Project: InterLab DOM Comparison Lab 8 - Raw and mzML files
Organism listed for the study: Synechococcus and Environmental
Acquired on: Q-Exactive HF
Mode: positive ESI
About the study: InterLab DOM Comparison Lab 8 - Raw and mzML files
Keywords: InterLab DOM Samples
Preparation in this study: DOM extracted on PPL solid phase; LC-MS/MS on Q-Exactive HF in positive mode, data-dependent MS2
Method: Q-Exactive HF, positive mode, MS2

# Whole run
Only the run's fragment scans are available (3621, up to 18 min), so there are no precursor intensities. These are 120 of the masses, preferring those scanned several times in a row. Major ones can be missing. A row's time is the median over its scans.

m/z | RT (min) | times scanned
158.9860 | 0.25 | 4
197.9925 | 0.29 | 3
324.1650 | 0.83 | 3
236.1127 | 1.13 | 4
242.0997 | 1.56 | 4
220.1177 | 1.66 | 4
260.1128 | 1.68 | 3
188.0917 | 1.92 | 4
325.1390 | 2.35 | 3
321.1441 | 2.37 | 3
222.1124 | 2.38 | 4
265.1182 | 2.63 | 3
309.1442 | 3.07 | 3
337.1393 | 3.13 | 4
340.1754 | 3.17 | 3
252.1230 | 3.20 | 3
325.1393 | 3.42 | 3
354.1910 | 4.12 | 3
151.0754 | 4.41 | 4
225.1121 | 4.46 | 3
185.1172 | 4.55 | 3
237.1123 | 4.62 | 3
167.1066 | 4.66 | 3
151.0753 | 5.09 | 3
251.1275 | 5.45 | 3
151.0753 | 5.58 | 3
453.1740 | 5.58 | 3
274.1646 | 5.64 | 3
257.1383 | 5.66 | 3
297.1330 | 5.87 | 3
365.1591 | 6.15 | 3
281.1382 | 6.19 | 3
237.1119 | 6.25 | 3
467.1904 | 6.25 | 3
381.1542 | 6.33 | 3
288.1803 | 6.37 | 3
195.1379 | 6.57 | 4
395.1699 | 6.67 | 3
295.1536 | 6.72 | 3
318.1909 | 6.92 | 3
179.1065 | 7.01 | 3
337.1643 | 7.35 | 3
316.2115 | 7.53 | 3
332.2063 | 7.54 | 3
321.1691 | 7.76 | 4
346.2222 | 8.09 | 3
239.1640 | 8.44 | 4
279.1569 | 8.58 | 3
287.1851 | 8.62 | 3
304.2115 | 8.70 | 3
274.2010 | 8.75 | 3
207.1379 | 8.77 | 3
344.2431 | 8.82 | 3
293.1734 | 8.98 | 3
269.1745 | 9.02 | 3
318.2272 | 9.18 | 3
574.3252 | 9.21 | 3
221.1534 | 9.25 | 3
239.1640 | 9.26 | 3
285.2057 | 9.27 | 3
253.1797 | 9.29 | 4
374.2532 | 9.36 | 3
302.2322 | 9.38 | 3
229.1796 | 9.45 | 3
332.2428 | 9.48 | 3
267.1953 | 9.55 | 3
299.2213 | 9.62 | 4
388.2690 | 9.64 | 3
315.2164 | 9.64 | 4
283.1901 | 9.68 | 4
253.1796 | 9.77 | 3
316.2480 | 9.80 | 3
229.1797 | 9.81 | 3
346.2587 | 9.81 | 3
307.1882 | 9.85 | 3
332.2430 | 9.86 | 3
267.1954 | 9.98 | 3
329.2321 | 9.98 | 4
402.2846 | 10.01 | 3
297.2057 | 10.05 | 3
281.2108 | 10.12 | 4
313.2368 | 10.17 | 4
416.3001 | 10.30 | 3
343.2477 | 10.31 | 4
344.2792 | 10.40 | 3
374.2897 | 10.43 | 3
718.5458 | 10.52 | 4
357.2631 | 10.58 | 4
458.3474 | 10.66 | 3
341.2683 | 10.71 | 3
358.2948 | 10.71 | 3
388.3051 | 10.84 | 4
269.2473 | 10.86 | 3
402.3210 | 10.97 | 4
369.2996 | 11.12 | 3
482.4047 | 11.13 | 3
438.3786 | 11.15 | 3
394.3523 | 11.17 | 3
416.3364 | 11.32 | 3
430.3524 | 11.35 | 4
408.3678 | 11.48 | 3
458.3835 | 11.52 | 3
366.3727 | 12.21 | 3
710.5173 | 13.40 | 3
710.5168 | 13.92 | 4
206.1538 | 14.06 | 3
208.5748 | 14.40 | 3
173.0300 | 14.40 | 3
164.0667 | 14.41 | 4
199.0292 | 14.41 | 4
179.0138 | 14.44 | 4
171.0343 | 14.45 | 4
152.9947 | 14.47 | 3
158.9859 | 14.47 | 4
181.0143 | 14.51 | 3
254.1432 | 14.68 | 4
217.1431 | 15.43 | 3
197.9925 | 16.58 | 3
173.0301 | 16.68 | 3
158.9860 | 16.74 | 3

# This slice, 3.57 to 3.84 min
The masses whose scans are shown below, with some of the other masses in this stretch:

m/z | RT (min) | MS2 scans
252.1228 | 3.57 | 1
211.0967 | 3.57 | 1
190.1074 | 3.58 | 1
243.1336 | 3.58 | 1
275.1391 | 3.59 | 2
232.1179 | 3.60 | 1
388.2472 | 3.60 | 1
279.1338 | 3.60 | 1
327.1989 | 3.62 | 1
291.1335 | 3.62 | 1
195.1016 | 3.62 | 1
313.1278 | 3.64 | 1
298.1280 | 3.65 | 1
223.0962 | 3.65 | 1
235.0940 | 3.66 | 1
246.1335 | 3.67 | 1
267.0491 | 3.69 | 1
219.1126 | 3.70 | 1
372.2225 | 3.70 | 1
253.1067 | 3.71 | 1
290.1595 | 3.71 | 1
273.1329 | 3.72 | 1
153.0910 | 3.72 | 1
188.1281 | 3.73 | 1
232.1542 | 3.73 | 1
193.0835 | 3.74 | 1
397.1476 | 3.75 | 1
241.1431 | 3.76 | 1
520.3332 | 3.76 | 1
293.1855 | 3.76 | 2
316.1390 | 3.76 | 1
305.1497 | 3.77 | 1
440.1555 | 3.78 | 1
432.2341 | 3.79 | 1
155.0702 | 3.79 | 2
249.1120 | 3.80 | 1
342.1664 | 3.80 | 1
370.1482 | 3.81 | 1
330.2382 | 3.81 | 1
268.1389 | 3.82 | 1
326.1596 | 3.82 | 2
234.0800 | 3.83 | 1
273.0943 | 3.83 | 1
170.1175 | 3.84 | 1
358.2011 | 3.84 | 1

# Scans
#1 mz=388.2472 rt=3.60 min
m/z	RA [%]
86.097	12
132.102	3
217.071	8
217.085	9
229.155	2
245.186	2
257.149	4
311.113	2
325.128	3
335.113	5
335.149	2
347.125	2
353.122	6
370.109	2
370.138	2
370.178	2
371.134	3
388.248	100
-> By mass alone: 132.102 C6H14NO2+, 86.097 C5H12N+.

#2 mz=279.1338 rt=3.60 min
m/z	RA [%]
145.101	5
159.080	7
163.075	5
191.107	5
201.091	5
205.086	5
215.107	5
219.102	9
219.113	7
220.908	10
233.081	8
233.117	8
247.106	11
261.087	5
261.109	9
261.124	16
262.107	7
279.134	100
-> Best ion formula, uncertain: C14H19N2O4+.
Annotated peaks: m/z 145.101 C11H13+ (C3H6N2O4 lost) | m/z 159.080 C11H11O+ (C3H8N2O3 lost) | m/z 163.075 C10H11O2+ (C4H8N2O2 lost) | m/z 191.107 C12H15O2+ (C2H4N2O2 lost) | m/z 201.091 C13H13O2+ (CH6N2O2 lost) | m/z 205.086 C12H13O3+ (C2H6N2O lost) | m/z 219.102 C13H15O3+ (CH4N2O lost) | m/z 219.113 C12H15N2O2+ (C2H4O2 lost) | m/z 233.081 C13H13O4+ (CH6N2 lost) | m/z 261.124 C14H17N2O3+ (H2O lost) | m/z 279.134 C14H19N2O4+ precursor

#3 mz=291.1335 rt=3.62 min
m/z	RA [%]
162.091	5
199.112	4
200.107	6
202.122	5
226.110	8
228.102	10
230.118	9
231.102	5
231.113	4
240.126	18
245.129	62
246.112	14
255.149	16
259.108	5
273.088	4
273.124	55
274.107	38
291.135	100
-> Composition C15H19N2O4+; not identified further.
Annotated peaks: m/z 162.091 C10H12NO+ (C5H7NO3 lost) | m/z 199.112 C14H15O+ (CH4N2O3 lost) | m/z 200.107 C13H14NO+ (C2H5NO3 lost) | m/z 202.122 C13H16NO+ (C2H3NO3 lost) | m/z 226.110 C14H14N2O+• | m/z 228.102 C14H14NO2+ (CH5NO2 lost) | m/z 230.118 C14H16NO2+ (CH3NO2 lost) | m/z 231.102 C14H15O3+ (CH4N2O lost) | m/z 231.113 C13H15N2O2+ (C2H4O2 lost) | m/z 245.129 C14H17N2O2+ (CH2O2 lost) | m/z 246.112 C14H16NO3+ (CH3NO lost) | m/z 259.108 C14H15N2O3+ (CH4O lost) | m/z 273.124 C15H17N2O3+ (H2O lost) | m/z 274.107 C15H16NO4+ (NH3 lost) | m/z 291.135 C15H19N2O4+ precursor

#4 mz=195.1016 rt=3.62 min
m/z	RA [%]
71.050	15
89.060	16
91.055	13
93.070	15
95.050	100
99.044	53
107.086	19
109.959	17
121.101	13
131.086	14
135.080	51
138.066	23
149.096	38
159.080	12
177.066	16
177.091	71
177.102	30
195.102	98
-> Composition C11H15O3+; not identified further.
Annotated peaks: m/z 71.050 C4H7O+ (C7H8O2 lost) | m/z 91.055 C7H7+ (C4H8O3 lost) | m/z 93.070 C7H9+ (C4H6O3 lost) | m/z 95.050 C6H7O+ (C5H8O2 lost) | m/z 99.044 C5H7O2+ (C6H8O lost) | m/z 107.086 C8H11+ (C3H4O3 lost) | m/z 121.101 C9H13+ (C2H2O3 lost) | m/z 131.086 C10H11+ (CH2O2 + H2O lost) | m/z 135.080 C9H11O+ (C2H4O2 lost) | m/z 149.096 C10H13O+ (CH2O2 lost) | m/z 159.080 C11H11O+ (2 H2O lost) | m/z 177.091 C11H13O2+ (H2O lost) | m/z 195.102 C11H15O3+ precursor

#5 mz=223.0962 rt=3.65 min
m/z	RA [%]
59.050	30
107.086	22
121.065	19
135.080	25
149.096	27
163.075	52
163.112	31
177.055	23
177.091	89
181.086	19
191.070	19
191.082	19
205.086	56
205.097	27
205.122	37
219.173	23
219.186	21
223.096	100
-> Composition C12H15O4+; not identified further.
Annotated peaks: m/z 59.050 C3H7O+ (C9H8O3 lost) | m/z 107.086 C8H11+ (C4H4O4 lost) | m/z 121.065 C8H9O+ (C4H6O3 lost) | m/z 135.080 C9H11O+ (C3H4O3 lost) | m/z 149.096 C10H13O+ (C2H2O3 lost) | m/z 163.075 C10H11O2+ (C2H4O2 lost) | m/z 177.055 C10H9O3+ (C2H6O lost) | m/z 177.091 C11H13O2+ (CH2O2 lost) | m/z 181.086 C10H13O3+ (C2H2O lost) | m/z 191.070 C11H11O3+ (CH4O lost) | m/z 205.086 C12H13O3+ (H2O lost) | m/z 223.096 C12H15O4+ precursor

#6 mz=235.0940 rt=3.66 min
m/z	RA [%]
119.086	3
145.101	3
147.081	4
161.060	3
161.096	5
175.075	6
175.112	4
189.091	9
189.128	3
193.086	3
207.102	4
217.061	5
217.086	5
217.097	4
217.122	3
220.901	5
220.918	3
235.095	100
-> Composition C11H16NaO4+; not identified further. This ion alone may not settle the call.

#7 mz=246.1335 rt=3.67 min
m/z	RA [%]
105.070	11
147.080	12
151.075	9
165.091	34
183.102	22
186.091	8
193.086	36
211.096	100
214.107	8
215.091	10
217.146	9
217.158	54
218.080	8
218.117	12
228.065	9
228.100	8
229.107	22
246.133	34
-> Likely formula C11H16O5 ([M+NH4]+, ion C11H20NO5+).
Annotated peaks: m/z 105.070 C8H9+ | m/z 147.080 C10H11O+ | m/z 151.075 C9H11O2+ | m/z 165.091 C10H13O2+ | m/z 183.102 C10H15O3+ (CH5NO2 lost) | m/z 193.086 C11H13O3+ (2 H2O + NH3 lost) | m/z 211.096 C11H15O4+ (H2O + NH3 lost) | m/z 229.107 C11H17O5+ (NH3 lost) | m/z 246.133 C11H20NO5+ precursor

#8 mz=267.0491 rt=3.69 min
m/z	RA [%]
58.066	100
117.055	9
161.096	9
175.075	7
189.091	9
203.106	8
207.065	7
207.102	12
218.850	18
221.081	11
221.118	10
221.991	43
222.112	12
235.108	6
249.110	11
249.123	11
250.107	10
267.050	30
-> [M+H]+ of C12H15BrN2; a weak lead is 5-Bromo-DMT, CN(C)CCc1c[nH]c2ccc(Br)cc12 or something close to it. Class: Indoles and derivatives.
Annotated peaks: m/z 58.066 C3H8N+ | m/z 221.991 C10H9BrN+ (C2H7N lost) | m/z 267.050 C12H16BrN2+ precursor
Ranked candidates for C12H15BrN2 [M+H]+: 35% 5-Bromo-DMT, CN(C)CCc1c[nH]c2ccc(Br)cc12 | 5% 2-(6-bromo-1H-indol-3-yl)-N,N-dimethylethanamine, CN(C)CCc1c[nH]c2cc(Br)ccc12 | 60% something else

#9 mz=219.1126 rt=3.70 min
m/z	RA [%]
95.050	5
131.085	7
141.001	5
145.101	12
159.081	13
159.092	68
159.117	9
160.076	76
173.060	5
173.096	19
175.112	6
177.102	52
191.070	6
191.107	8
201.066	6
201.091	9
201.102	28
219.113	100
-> [M+H]+ of C12H14N2O2; a weak lead is N-Acetylserotonin, CC(=O)NCCc1c[nH]c2ccc(O)cc12 or something close to it. Class: Indoles and derivatives.
Annotated peaks: m/z 95.050 C6H7O+ (C6H8N2O lost) | m/z 131.085 C10H11+ (C2H4N2O2 lost) | m/z 145.101 C11H13+ (CH2N2O2 lost) | m/z 159.081 C11H11O+ (CH4N2O lost) | m/z 159.092 C10H11N2+ (C2H4O2 lost) | m/z 160.076 C10H10NO+ (C2H5NO lost) | m/z 173.060 C11H9O2+ (CH6N2 lost) | m/z 177.102 C10H13N2O+ (C2H2O lost) | m/z 201.102 C12H13N2O+ (H2O lost) | m/z 219.113 C12H15N2O2+ precursor
Ranked candidates for C12H14N2O2 [M+H]+: 9% N-Acetylserotonin, CC(=O)NCCc1c[nH]c2ccc(O)cc12 | 9% N-[2-(2-oxo-1,3-dihydroindol-3-yl)ethyl]acetamide, CC(=O)NCCC1C(=O)Nc2ccccc21 | 4% 1-acetyl-1,2,3,3a,8,8ahexahydropyrrolo[2,3-b]indol-3a-ol, CC(=O)N1CCC2(O)c3ccccc3NC12 | 78% something else

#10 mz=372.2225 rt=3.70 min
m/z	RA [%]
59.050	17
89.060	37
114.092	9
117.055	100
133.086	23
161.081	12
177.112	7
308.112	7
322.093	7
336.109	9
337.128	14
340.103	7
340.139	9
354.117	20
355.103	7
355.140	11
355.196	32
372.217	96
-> Losses from the precursor: NH3 to 355.196. Candidate ion formulas, none certain: C15H34NO9+, score 0.79. Under C15H34NO9+: assigned product ions: 355.196 C15H31O9+, 177.112 C8H17O4+, 161.081 C7H13O4+, 133.086 C6H13O3+, 117.055 C5H9O3+, 89.060 C4H9O2+, 59.050 C3H7O+.

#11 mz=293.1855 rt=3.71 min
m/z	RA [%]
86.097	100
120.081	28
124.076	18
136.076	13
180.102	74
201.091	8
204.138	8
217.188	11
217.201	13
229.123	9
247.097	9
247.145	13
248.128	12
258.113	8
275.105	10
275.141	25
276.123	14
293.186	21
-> [M+H]+ of C16H24N2O3; a weak lead is COC(=O)C(Cc1ccccc1)NC(=O)C(N)CC(C)C or something close to it. Class: Carboxylic acids and derivatives.
Annotated peaks: m/z 86.097 C5H12N+ | m/z 120.081 C8H10N+ (C8H15NO3 lost) | m/z 124.076 C7H10NO+ (C9H15NO2 lost) | m/z 136.076 C8H10NO+ (C8H15NO2 lost) | m/z 180.102 C10H14NO2+ (C6H11NO lost) | m/z 201.091 C13H13O2+ | m/z 204.138 C13H18NO+ (C3H7NO2 lost) | m/z 229.123 C15H17O2+ | m/z 247.145 C14H19N2O2+ (C2H6O lost) | m/z 248.128 C14H18NO3+ (C2H7N lost) | m/z 293.186 C16H25N2O3+ precursor
Ranked candidates for C16H24N2O3 [M+H]+: 39% COC(=O)C(Cc1ccccc1)NC(=O)C(N)CC(C)C | 61% something else

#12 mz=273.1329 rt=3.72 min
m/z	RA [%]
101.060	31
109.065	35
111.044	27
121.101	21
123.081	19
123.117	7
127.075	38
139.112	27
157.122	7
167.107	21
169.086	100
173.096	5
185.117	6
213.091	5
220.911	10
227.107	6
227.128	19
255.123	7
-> Composition C13H21O6+; not identified further.
Annotated peaks: m/z 101.060 C5H9O2+ (C8H12O4 lost) | m/z 109.065 C7H9O+ (C6H12O5 lost) | m/z 111.044 C6H7O2+ (C7H14O4 lost) | m/z 121.101 C9H13+ (C4H8O6 lost) | m/z 123.081 C8H11O+ (C5H10O5 lost) | m/z 123.117 C9H15+ (C4H6O6 lost) | m/z 127.075 C7H11O2+ (C6H10O4 lost) | m/z 139.112 C9H15O+ (C4H6O5 lost) | m/z 157.122 C9H17O2+ (C4H4O4 lost) | m/z 167.107 C10H15O2+ (C3H6O4 lost) | m/z 169.086 C9H13O3+ (C4H8O3 lost) | m/z 173.096 C12H13O+ | m/z 185.117 C10H17O3+ (C3H4O3 lost) | m/z 227.128 C12H19O4+ (CH2O2 lost) | m/z 255.123 C13H19O5+ (H2O lost)

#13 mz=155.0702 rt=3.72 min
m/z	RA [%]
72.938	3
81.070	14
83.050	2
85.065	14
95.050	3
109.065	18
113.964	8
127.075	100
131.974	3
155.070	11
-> Composition C8H11O3+; not identified further.
Annotated peaks: m/z 81.070 C6H9+ (C2H2O3 lost) | m/z 85.065 C5H9O+ (C3H2O2 lost) | m/z 109.065 C7H9O+ (CH2O2 lost) | m/z 127.075 C7H11O2+ (CO lost) | m/z 155.070 C8H11O3+ precursor

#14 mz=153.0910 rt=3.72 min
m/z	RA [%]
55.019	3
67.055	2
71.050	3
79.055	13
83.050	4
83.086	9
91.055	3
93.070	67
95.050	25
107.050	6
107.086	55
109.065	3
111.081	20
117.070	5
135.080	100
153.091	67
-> Composition C9H13O2+; not identified further. Possibly formed in the source.
Annotated peaks: m/z 79.055 C6H7+ (C3H6O2 lost) | m/z 83.086 C6H11+ (C3H2O2 lost) | m/z 93.070 C7H9+ (C2H4O2 lost) | m/z 95.050 C6H7O+ (C3H6O lost) | m/z 107.050 C7H7O+ (C2H6O lost) | m/z 107.086 C8H11+ (CH2O2 lost) | m/z 111.081 C7H11O+ (C2H2O lost) | m/z 117.070 C9H9+ (2 H2O lost) | m/z 135.080 C9H11O+ (H2O lost) | m/z 153.091 C9H13O2+ precursor

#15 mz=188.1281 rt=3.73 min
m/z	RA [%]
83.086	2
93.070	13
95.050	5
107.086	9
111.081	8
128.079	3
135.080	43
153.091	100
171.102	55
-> Likely formula C9H14O3 ([M+NH4]+, ion C9H18NO3+). Class: Lactones.
Annotated peaks: m/z 93.070 C7H9+ | m/z 95.050 C6H7O+ | m/z 107.086 C8H11+ | m/z 111.081 C7H11O+ (C2H7NO2 lost) | m/z 135.080 C9H11O+ (2 H2O + NH3 lost) | m/z 153.091 C9H13O2+ (H2O + NH3 lost) | m/z 171.102 C9H15O3+ (NH3 lost)
Ranked candidates for C9H14O3 [M+NH4]+: 22% 5-(4-oxopentyl)oxolan-2-one, CC(=O)CCCC1CCC(=O)O1 | 4% 6-(3-oxobutyl)oxan-2-one, CC(=O)CCC1CCCC(=O)O1 | 74% something else

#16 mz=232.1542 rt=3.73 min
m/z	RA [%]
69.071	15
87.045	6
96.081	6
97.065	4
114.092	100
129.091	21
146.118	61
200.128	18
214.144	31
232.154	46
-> Composition C11H22NO4+; not identified further. Class: Fatty Acyls.
Annotated peaks: m/z 69.071 C5H9+ (C6H13NO4 lost) | m/z 87.045 C4H7O2+ (C7H15NO2 lost) | m/z 96.081 C6H10N+ (C5H12O4 lost) | m/z 97.065 C6H9O+ (C5H13NO3 lost) | m/z 114.092 C6H12NO+ (C5H10O3 lost) | m/z 129.091 C7H13O2+ (C4H9NO2 lost) | m/z 146.118 C7H16NO2+ (C4H6O2 lost) | m/z 200.128 C10H18NO3+ (CH4O lost) | m/z 214.144 C11H20NO3+ (H2O lost) | m/z 232.154 C11H22NO4+ precursor

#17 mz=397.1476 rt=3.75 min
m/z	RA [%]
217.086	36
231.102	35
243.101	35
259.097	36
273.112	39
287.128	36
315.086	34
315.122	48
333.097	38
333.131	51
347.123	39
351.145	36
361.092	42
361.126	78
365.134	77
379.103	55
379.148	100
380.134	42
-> Likely formula C19H24O9 ([M+H]+, ion C19H25O9+).

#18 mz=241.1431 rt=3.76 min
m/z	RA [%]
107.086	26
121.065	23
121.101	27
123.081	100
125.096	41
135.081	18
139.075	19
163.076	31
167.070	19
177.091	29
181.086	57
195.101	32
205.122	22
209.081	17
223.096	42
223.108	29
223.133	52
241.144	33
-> Likely formula C13H20O4 ([M+H]+, ion C13H21O4+).
Annotated peaks: m/z 107.086 C8H11+ (C5H10O4 lost) | m/z 121.065 C8H9O+ (C5H12O3 lost) | m/z 121.101 C9H13+ (C4H8O4 lost) | m/z 123.081 C8H11O+ (C5H10O3 lost) | m/z 125.096 C8H13O+ (C5H8O3 lost) | m/z 135.081 C9H11O+ (C4H10O3 lost) | m/z 139.075 C8H11O2+ (C5H10O2 lost) | m/z 163.076 C10H11O2+ | m/z 167.070 C9H11O3+ (C4H10O lost) | m/z 177.091 C11H13O2+ | m/z 181.086 C10H13O3+ (C3H8O lost) | m/z 195.101 C11H15O3+ (C2H6O lost) | m/z 205.122 C13H17O2+ (2 H2O lost) | m/z 223.133 C13H19O3+ (H2O lost) | m/z 241.144 C13H21O4+ precursor

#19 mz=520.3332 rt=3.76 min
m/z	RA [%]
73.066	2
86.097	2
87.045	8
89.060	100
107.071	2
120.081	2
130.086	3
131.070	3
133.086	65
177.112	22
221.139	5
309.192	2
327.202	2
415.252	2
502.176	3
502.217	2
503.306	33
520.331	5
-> Level 3: C22H46O12 | [M+NH4]+ | undecaethylene glycol or isomer | OCCOCCOCCOCCOCCOCCOCCOCCOCCOCCOCCO. (Organic oxygen compounds > Organooxygen compounds).
Annotated peaks: m/z 73.066 C4H9O+ | m/z 87.045 C4H7O2+ | m/z 89.060 C4H9O2+ | m/z 131.070 C6H11O3+ | m/z 133.086 C6H13O3+ | m/z 177.112 C8H17O4+ | m/z 221.139 C10H21O5+ | m/z 503.306 C22H47O12+ (NH3 lost) | m/z 520.331 C22H50NO12+ precursor

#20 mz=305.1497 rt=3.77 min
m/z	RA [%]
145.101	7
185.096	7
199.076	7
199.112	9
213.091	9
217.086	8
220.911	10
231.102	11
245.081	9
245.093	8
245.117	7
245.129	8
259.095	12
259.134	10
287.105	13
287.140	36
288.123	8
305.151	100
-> Best ion formula, uncertain: C16H21N2O4+.
Annotated peaks: m/z 145.101 C11H13+ (C5H8N2O4 lost) | m/z 185.096 C13H13O+ (C3H8N2O3 lost) | m/z 199.076 C13H11O2+ (C3H10N2O2 lost) | m/z 199.112 C14H15O+ (C2H6N2O3 lost) | m/z 213.091 C14H13O2+ (C2H8N2O2 lost) | m/z 217.086 C13H13O3+ (C3H8N2O lost) | m/z 231.102 C14H15O3+ (C2H6N2O lost) | m/z 245.081 C14H13O4+ (C2H8N2 lost) | m/z 245.093 C13H13N2O3+ (C3H8O lost) | m/z 245.117 C15H17O3+ (CH4N2O lost) | m/z 245.129 C14H17N2O2+ (C2H4O2 lost) | m/z 287.140 C16H19N2O3+ (H2O lost) | m/z 288.123 C16H18NO4+ (NH3 lost) | m/z 305.151 C16H21N2O4+ precursor

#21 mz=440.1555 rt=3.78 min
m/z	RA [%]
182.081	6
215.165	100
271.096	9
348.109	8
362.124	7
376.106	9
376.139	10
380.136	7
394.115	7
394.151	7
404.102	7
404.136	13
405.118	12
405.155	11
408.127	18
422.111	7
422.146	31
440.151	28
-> Best ion formula, uncertain: C20H26NO10+.

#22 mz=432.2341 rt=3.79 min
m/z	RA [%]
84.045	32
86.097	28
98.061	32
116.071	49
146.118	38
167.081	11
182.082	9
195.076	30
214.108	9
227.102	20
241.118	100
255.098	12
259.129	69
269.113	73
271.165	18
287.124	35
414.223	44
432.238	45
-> Likely formula C19H33N3O8 ([M+H]+, ion C19H34N3O8+). Class: Polypeptides.
Annotated peaks: m/z 84.045 C4H6NO+ | m/z 86.097 C5H12N+ | m/z 98.061 C5H8NO+ | m/z 116.071 C5H10NO2+ | m/z 146.118 C7H16NO2+ | m/z 167.081 C8H11N2O2+ | m/z 182.082 C9H12NO3+ | m/z 195.076 C9H11N2O3+ | m/z 214.108 C10H16NO4+ | m/z 227.102 C10H15N2O4+ | m/z 241.118 C11H17N2O4+ (C8H17NO4 lost) | m/z 255.098 C11H15N2O5+ (C8H19NO3 lost) | m/z 259.129 C11H19N2O5+ (C8H15NO3 lost) | m/z 269.113 C12H17N2O5+ (C7H17NO3 lost) | m/z 271.165 C13H23N2O4+ (C6H11NO4 lost) | m/z 287.124 C12H19N2O6+ (C7H15NO2 lost) | m/z 414.223 C19H32N3O7+ (H2O lost) | m/z 432.238 C19H34N3O8+ precursor

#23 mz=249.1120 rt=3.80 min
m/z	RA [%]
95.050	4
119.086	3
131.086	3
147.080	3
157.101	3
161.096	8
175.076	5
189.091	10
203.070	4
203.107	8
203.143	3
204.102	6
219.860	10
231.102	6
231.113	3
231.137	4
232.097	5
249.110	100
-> Losses from the precursor: H2O to 231.102, CH2O2 to 203.107, C2H6O to 203.070, C2H4O2 to 189.091. By mass alone: 157.101 C12H13+, 147.080 C10H11O+, 131.086 C10H11+, 119.086 C9H11+, 95.050 C6H7O+.

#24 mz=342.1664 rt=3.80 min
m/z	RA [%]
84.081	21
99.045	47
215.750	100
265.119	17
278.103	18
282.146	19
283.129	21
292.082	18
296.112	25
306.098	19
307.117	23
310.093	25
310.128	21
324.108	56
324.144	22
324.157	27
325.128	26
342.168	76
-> Losses from the precursor: H2O to 324.157, C2H4O2 to 282.146. By mass alone: 99.045 C5H7O2+, 84.081 C5H10N+.

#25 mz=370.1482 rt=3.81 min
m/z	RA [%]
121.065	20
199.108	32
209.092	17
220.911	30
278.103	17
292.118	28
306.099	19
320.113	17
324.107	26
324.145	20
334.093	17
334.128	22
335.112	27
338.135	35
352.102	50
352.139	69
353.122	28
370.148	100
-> Losses from the precursor: NH3 to 353.122, H2O to 352.139, H2O + NH3 to 335.112, C2H6O to 324.107. By mass alone: 121.065 C8H9O+.

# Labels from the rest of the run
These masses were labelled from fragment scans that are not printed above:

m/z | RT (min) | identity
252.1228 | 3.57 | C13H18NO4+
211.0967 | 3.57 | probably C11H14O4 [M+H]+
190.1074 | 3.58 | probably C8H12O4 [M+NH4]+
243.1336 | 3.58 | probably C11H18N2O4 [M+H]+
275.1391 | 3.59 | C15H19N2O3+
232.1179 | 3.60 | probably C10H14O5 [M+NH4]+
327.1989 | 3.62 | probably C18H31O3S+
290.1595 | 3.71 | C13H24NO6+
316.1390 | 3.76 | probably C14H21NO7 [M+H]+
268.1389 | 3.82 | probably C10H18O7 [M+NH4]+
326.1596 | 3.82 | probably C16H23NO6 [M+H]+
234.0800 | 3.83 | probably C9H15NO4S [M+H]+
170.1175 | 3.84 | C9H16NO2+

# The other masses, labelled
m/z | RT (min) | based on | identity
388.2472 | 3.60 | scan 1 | no label
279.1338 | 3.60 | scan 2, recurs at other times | tentatively C14H19N2O4+ (perhaps background, or a peak's tail)
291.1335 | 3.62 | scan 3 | C15H19N2O4+
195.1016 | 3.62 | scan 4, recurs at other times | C11H15O3+ (perhaps background, or a peak's tail)
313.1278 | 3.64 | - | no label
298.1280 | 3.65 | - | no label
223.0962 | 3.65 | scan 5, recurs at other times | C12H15O4+ (perhaps background, or a peak's tail)
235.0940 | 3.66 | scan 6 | probably C11H16NaO4+
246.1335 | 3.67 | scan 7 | probably C11H16O5 [M+NH4]+
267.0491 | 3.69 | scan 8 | tentatively 5-Bromo-DMT or an isomer, C12H15BrN2 [M+H]+
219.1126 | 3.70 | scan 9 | tentatively N-Acetylserotonin or an isomer, C12H14N2O2 [M+H]+
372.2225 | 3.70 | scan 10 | no label
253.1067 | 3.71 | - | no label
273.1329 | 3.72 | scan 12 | C13H21O6+
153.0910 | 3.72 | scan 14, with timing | probably [M+H-H2O]+ of the molecule that gives 188.1281 (C9H14O3)
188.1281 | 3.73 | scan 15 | probably C9H14O3 [M+NH4]+
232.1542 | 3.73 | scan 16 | C11H22NO4+
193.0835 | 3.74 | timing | probably [M+Na]+ of the molecule that gives 188.1281 (C9H14O3)
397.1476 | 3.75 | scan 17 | probably C19H24O9 [M+H]+
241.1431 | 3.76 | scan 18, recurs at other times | probably C13H20O4 [M+H]+ (perhaps background, or a peak's tail)
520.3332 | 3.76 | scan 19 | tentatively undecaethylene glycol or an isomer, C22H46O12 [M+NH4]+, usually a lab contaminant
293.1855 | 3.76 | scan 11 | tentatively COC(=O)C(Cc1ccccc1)NC(=O)C(N)CC(C)C or an isomer, C16H24N2O3 [M+H]+
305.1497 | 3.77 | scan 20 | tentatively C16H21N2O4+
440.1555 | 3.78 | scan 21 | tentatively C20H26NO10+
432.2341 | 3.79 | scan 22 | probably C19H33N3O8 [M+H]+
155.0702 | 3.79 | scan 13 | C8H11O3+
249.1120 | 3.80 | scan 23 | no label
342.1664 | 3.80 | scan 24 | no label
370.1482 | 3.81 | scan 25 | no label
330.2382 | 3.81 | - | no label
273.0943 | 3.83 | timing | probably [M+Na]+ of the molecule that gives 268.1389 (C10H18O7)
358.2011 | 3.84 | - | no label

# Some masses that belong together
- At 3.73 min, 3 masses probably come from one molecule, C9H14O3: 188.1281 [M+NH4]+, 193.0835 [M+Na]+ and 153.0910 [M+H-H2O]+.
- At 3.82 min, 2 masses probably come from one molecule, C10H18O7: 268.1389 [M+NH4]+ and 273.0943 [M+Na]+.